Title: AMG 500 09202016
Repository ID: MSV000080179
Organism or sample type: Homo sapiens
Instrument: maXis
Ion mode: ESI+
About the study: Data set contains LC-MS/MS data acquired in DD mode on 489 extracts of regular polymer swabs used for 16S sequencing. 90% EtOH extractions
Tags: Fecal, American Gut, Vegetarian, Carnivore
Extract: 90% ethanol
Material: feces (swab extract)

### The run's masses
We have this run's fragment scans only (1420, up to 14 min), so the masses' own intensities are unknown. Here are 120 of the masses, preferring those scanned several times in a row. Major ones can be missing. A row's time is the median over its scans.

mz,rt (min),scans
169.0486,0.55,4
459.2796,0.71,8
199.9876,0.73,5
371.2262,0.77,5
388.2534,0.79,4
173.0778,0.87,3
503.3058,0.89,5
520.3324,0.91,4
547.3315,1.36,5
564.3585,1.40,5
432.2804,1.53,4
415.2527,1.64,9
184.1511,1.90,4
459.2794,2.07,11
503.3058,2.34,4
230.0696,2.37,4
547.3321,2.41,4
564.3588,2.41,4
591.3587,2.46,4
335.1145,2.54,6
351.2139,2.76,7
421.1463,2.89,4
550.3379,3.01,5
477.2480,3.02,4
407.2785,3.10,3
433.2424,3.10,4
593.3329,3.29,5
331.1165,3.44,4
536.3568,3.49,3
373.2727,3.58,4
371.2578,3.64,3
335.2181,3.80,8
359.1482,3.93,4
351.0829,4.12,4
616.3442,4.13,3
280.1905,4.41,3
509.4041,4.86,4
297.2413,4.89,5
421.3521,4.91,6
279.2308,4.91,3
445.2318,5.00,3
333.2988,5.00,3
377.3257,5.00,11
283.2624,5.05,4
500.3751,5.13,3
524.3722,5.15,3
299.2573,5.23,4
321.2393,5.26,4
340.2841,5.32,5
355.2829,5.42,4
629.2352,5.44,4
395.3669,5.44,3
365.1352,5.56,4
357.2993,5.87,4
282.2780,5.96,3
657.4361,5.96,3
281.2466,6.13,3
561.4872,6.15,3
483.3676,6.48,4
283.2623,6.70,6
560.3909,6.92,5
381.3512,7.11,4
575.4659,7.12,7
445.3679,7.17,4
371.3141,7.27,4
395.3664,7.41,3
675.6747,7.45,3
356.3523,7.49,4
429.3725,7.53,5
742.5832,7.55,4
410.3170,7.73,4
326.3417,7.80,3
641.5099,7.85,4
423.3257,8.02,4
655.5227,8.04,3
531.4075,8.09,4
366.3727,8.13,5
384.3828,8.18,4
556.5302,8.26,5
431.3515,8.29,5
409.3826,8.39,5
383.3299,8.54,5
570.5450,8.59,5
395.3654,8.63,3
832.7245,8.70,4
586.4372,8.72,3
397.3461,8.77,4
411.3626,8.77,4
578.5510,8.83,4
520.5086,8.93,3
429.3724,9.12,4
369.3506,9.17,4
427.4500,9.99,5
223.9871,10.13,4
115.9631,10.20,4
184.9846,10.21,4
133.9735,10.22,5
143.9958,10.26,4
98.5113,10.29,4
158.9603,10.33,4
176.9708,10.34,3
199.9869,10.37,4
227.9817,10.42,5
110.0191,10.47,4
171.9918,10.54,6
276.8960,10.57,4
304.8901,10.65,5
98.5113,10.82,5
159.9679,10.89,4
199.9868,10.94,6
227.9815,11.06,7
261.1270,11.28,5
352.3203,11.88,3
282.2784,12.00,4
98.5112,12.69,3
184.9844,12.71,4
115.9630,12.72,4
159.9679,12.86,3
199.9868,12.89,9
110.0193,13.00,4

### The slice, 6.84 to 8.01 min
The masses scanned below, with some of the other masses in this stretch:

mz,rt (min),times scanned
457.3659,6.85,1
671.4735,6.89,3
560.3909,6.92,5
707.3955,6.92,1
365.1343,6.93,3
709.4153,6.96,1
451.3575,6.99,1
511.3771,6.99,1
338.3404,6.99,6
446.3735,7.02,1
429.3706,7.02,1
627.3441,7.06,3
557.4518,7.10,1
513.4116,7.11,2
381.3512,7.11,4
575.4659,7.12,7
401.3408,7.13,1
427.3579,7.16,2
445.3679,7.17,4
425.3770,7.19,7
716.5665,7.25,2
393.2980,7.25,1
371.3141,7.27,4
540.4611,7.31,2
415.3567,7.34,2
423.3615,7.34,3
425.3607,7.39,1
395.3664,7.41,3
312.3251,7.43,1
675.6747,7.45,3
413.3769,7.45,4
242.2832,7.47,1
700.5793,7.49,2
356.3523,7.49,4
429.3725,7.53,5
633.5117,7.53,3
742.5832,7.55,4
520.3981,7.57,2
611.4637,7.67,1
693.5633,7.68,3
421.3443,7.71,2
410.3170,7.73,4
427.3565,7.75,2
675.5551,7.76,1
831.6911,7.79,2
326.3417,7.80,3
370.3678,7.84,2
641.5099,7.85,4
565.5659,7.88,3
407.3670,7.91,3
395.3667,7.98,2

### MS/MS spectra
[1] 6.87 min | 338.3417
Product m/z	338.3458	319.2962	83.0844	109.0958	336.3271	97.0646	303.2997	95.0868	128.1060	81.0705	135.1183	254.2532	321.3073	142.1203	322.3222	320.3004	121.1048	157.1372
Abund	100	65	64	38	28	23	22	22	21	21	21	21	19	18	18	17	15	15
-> Low-mass fragments fit 97.0646 C6H9O+, 83.0844 C6H11+. No confident formula. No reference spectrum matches.

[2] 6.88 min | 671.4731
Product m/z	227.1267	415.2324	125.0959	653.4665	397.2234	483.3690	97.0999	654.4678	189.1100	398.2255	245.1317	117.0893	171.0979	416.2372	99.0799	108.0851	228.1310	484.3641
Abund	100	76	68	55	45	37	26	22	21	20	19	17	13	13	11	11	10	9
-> Tentative composition C37H67O10+.
Assigned peaks:
245.1317 C19H17+
227.1267 C12H19O4+
189.1100 C9H17O4+
125.0959 C8H13O+
117.0893 C6H13O2+
99.0799 C6H11O+
97.0999 C7H13+

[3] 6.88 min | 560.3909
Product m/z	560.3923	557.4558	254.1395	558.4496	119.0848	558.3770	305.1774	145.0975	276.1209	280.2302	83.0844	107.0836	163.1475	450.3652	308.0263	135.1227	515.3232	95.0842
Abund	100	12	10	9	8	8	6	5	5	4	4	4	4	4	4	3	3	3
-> Low-mass fragments fit 163.1475 C12H19+, 119.0848 C9H11+, 95.0842 C7H11+, 83.0844 C6H11+. No confident formula. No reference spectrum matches.

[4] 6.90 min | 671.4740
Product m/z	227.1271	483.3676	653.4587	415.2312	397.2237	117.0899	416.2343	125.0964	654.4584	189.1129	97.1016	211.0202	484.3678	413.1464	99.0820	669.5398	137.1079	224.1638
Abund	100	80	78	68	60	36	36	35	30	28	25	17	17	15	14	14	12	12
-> Mass differences fit H2O to 653.4587. No confident formula. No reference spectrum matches.

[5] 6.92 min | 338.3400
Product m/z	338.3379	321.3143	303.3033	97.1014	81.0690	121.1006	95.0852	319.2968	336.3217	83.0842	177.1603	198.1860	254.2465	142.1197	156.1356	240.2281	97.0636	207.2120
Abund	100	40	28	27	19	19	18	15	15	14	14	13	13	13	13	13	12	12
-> A weak lead: FA 22:1 amide, C22H43NO, [M+H]+.

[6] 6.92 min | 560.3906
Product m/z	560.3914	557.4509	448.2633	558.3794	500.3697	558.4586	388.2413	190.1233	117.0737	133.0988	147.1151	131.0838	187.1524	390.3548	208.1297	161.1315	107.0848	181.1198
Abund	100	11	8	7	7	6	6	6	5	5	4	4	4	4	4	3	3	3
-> Low-mass fragments fit 161.1315 C12H17+, 147.1151 C11H15+, 131.0838 C10H11+, 107.0848 C8H11+. No confident formula. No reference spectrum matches.

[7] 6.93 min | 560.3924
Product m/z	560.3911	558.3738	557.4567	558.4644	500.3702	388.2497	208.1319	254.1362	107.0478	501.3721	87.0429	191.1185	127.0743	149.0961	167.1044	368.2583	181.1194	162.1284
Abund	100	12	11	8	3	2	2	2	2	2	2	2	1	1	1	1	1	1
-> Mass differences fit C2H4O2 to 500.3702. Low-mass fragments fit 87.0429 C4H7O2+. No confident formula. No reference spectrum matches.

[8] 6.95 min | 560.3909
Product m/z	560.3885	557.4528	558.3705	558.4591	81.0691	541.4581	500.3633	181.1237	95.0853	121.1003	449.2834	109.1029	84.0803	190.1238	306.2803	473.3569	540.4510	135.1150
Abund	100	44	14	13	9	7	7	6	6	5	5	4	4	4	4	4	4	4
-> Low-mass fragments fit 135.1150 C10H15+, 121.1003 C9H13+, 95.0853 C7H11+, 84.0803 C5H10N+, 81.0691 C6H9+. No confident formula. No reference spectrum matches.

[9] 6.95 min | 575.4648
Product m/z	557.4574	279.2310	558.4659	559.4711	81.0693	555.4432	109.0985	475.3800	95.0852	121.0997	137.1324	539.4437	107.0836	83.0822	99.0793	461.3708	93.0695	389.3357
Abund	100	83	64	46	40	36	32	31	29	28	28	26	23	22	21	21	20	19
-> Tentative composition C36H63O5+. This scan alone may not settle the call.

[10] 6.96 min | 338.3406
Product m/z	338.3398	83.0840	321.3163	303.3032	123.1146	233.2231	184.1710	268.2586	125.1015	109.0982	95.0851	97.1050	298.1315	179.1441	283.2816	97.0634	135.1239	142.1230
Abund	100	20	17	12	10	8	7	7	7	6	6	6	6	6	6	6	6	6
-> Probably FA 22:1 amide, C22H43NO, as [M+H]+.

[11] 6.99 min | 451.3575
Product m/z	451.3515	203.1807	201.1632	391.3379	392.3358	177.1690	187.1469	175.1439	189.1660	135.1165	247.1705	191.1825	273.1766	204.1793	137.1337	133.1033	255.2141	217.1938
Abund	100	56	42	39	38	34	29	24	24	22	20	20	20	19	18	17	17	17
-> Ion formula C31H47O2+; adduct and structure open. Much of the strong signal is not assigned to this ion.

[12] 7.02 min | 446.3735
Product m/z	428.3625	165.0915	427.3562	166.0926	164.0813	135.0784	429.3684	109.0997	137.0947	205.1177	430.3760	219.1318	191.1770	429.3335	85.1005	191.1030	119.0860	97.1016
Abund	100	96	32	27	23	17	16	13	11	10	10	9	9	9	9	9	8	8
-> Tentative composition C27H48N3O2+.

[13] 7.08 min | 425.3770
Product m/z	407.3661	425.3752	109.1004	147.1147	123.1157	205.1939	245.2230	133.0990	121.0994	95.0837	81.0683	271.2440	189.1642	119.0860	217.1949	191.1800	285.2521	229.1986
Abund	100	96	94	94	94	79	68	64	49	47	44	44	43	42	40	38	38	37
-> Ion formula C30H49O+; adduct and structure open.
Assigned peaks:
425.3752 precursor
407.3661 C30H47+ (loss of H2O)
245.2230 C18H29+ (loss of C12H20O)
205.1939 C15H25+
147.1147 C11H15+
123.1157 C9H15+
121.0994 C9H13+
109.1004 C8H13+
95.0837 C7H11+
81.0683 C6H9+

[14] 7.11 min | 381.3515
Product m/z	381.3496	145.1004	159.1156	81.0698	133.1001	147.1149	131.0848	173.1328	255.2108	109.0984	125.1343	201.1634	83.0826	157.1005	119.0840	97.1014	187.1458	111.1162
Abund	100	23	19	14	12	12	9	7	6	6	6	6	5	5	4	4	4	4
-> Ion formula C28H45+; adduct and structure open.
Assigned peaks:
381.3496 precursor
201.1634 C15H21+ (loss of C13H24)
187.1458 C14H19+ (loss of C14H26)
159.1156 C12H15+
157.1005 C12H13+
147.1149 C11H15+
145.1004 C11H13+
133.1001 C10H13+
131.0848 C10H11+
119.0840 C9H11+
111.1162 C8H15+
97.1014 C7H13+
81.0698 C6H9+

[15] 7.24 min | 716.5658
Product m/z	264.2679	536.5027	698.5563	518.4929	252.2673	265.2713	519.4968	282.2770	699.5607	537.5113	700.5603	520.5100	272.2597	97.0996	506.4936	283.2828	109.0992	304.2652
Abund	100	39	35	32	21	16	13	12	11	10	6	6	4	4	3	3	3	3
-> Likely formula C40H77NO9 ([M+H]+, ion C40H78NO9+). This scan alone may not settle the call.
Assigned peaks:
536.5027 C34H66NO3+ (loss of C6H12O6)
282.2770 C18H36NO+
264.2679 C18H34N+
252.2673 C17H34N+

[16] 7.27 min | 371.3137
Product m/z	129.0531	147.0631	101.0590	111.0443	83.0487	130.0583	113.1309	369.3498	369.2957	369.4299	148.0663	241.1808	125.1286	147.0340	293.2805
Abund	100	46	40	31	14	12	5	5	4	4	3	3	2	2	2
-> [M+H]+ of C22H42O4. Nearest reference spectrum Di(2-ethylhexyl) adipate, CCCCC(CC)COC(=O)CCCCC(=O)OCC(CC)CCCC; the fit is partial, so an isomer is as likely. (Fatty Acyls).
Assigned peaks:
147.0631 C6H11O4+
129.0531 C6H9O3+
101.0590 C5H9O2+
83.0487 C5H7O+

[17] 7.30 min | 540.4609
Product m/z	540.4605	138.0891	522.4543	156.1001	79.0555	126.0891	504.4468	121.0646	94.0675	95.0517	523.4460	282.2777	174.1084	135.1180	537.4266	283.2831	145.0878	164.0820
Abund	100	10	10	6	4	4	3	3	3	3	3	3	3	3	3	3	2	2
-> Low-mass fragments fit 121.0646 C8H9O+. No confident formula. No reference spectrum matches.

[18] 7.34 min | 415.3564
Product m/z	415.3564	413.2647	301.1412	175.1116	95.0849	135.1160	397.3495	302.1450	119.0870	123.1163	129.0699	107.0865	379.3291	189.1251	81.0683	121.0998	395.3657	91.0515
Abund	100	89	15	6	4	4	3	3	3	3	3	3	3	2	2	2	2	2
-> Likely formula C28H46O2 ([M+H]+, ion C28H47O2+).

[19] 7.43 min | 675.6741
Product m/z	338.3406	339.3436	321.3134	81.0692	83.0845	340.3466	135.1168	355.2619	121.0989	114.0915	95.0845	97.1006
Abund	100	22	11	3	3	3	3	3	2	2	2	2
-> Ion formula C44H87N2O2+; adduct and structure open. Class: Fatty Acyls.
Assigned peaks:
338.3406 C22H44NO+
321.3134 C22H41O+

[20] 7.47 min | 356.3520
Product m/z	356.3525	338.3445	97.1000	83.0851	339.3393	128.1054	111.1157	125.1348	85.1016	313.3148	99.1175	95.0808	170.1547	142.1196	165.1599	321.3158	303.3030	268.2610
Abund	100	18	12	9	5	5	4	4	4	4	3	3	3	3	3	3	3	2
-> Low-mass fragments fit 111.1157 C8H15+, 97.1000 C7H13+, 83.0851 C6H11+. No confident formula. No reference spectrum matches.

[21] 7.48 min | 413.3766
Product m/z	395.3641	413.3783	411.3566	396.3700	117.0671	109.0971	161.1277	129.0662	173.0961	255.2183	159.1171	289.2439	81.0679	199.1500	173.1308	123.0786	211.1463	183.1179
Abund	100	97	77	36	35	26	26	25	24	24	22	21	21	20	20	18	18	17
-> Mass differences fit H2O to 395.3641. Ranked ion formulas (unconfirmed): C29H49O+ 0.80. Assuming C29H49O+: peaks explained: 395.3641 C29H47+, 211.1463 C16H19+, 173.1308 C13H17+, 123.0786 C8H11O+. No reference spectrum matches.

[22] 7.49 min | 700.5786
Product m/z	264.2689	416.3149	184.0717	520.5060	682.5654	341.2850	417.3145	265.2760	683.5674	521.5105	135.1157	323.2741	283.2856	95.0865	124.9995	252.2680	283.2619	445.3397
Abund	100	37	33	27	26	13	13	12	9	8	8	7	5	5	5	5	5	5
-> Mass differences fit H2O to 682.5654. Low-mass fragments fit 135.1157 C10H15+. No confident formula. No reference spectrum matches.

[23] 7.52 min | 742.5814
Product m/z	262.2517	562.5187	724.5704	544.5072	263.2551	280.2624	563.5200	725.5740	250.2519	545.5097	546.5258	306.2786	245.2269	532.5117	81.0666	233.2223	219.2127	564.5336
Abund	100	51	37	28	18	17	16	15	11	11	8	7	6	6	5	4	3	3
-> Likely formula C42H79NO9 ([M+H]+, ion C42H80NO9+). Class: Sphingolipids.
Assigned peaks:
724.5704 C42H78NO8+ (loss of H2O)
544.5072 C36H66NO2+ (loss of C6H14O7)
306.2786 C20H36NO+
280.2624 C18H34NO+
262.2517 C18H32N+
250.2519 C17H32N+

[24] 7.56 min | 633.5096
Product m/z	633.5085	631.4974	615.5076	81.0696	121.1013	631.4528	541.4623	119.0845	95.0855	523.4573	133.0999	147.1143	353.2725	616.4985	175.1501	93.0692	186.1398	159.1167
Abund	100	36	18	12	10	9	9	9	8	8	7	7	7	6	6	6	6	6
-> Low-mass fragments fit 133.0999 C10H13+, 119.0845 C9H11+, 95.0855 C7H11+, 93.0692 C7H9+, 81.0696 C6H9+. No confident formula. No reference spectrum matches.

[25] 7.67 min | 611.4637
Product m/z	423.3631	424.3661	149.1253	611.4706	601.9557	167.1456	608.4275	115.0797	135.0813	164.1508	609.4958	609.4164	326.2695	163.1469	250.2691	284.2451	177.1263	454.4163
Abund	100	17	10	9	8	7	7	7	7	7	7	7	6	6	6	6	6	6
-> Low-mass fragments fit 163.1469 C12H19+. No confident formula. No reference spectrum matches.

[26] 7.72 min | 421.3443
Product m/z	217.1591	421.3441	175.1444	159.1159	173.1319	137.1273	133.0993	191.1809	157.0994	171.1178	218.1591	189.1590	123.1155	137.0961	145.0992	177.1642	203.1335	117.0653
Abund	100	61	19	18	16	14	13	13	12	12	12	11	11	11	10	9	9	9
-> Low-mass fragments fit 173.1319 C13H17+, 159.1159 C12H15+, 157.0994 C12H13+, 133.0993 C10H13+, 123.1155 C9H15+. No confident formula. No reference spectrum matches.

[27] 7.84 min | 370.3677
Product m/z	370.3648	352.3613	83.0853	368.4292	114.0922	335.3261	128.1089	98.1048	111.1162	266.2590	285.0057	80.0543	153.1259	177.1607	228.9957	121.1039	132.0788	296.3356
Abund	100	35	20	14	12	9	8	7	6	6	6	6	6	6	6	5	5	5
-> Tentative composition C23H48NO2+. This scan alone may not settle the call.

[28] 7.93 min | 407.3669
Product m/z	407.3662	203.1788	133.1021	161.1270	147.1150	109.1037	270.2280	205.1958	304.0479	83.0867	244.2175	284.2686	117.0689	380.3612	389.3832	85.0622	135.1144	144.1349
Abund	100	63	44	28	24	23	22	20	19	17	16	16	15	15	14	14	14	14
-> Tentative composition C30H47+.

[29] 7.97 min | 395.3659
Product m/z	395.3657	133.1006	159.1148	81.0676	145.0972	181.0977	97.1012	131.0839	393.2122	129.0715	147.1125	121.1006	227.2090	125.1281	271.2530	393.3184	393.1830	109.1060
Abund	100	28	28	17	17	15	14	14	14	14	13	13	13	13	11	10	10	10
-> Tentative composition C29H47+. This scan alone may not settle the call.

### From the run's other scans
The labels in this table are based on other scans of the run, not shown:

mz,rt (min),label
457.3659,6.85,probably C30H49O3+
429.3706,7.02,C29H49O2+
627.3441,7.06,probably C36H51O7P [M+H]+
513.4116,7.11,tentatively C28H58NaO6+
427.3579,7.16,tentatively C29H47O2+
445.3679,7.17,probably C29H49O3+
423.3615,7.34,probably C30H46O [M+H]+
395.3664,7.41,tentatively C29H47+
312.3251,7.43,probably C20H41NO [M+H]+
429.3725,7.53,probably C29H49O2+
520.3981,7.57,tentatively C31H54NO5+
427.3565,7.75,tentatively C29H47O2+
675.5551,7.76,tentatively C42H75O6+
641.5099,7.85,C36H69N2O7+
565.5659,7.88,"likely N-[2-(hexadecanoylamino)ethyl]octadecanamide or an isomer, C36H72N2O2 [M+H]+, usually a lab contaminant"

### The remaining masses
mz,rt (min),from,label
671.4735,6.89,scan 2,tentatively C37H67O10+
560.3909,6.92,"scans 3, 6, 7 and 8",no label
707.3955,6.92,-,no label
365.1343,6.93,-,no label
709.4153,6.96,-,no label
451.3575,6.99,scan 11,probably C31H47O2+ (the spectrum may be mixed)
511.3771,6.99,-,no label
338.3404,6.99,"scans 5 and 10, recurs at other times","likely FA 22:1 amide, C22H43NO [M+H]+, usually a lab contaminant (perhaps background, or a peak's tail)"
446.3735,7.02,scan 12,tentatively C27H48N3O2+
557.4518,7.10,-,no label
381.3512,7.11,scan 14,C28H45+
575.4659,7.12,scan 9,tentatively C36H63O5+
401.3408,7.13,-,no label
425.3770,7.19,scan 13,C30H49O+
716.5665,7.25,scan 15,probably C40H77NO9 [M+H]+
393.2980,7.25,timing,"probably [M+Na]+ of the molecule that gives 371.3141 (tentatively Di(2-ethylhexyl) adipate or an isomer), usually a lab contaminant"
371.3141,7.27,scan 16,"tentatively Di(2-ethylhexyl) adipate or an isomer, C22H42O4 [M+H]+, usually a lab contaminant"
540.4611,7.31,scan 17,no label
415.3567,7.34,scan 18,probably C28H46O2 [M+H]+
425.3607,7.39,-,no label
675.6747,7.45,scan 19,C44H87N2O2+
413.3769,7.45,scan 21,no label
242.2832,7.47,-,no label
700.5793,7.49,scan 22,no label
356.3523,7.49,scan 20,no label
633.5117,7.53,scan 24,no label
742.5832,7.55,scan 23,probably C42H79NO9 [M+H]+
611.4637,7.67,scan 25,no label
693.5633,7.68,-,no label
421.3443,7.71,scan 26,no label
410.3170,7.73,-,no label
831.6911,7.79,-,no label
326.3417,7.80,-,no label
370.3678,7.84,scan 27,tentatively C23H48NO2+
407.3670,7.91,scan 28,tentatively C30H47+
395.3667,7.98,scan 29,tentatively C29H47+

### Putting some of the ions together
- At 7.27 min, 2 masses probably come from one molecule, tentatively Di(2-ethylhexyl) adipate or an isomer (C22H42O4), usually a lab contaminant: 371.3141 [M+H]+ and 393.2980 [M+Na]+.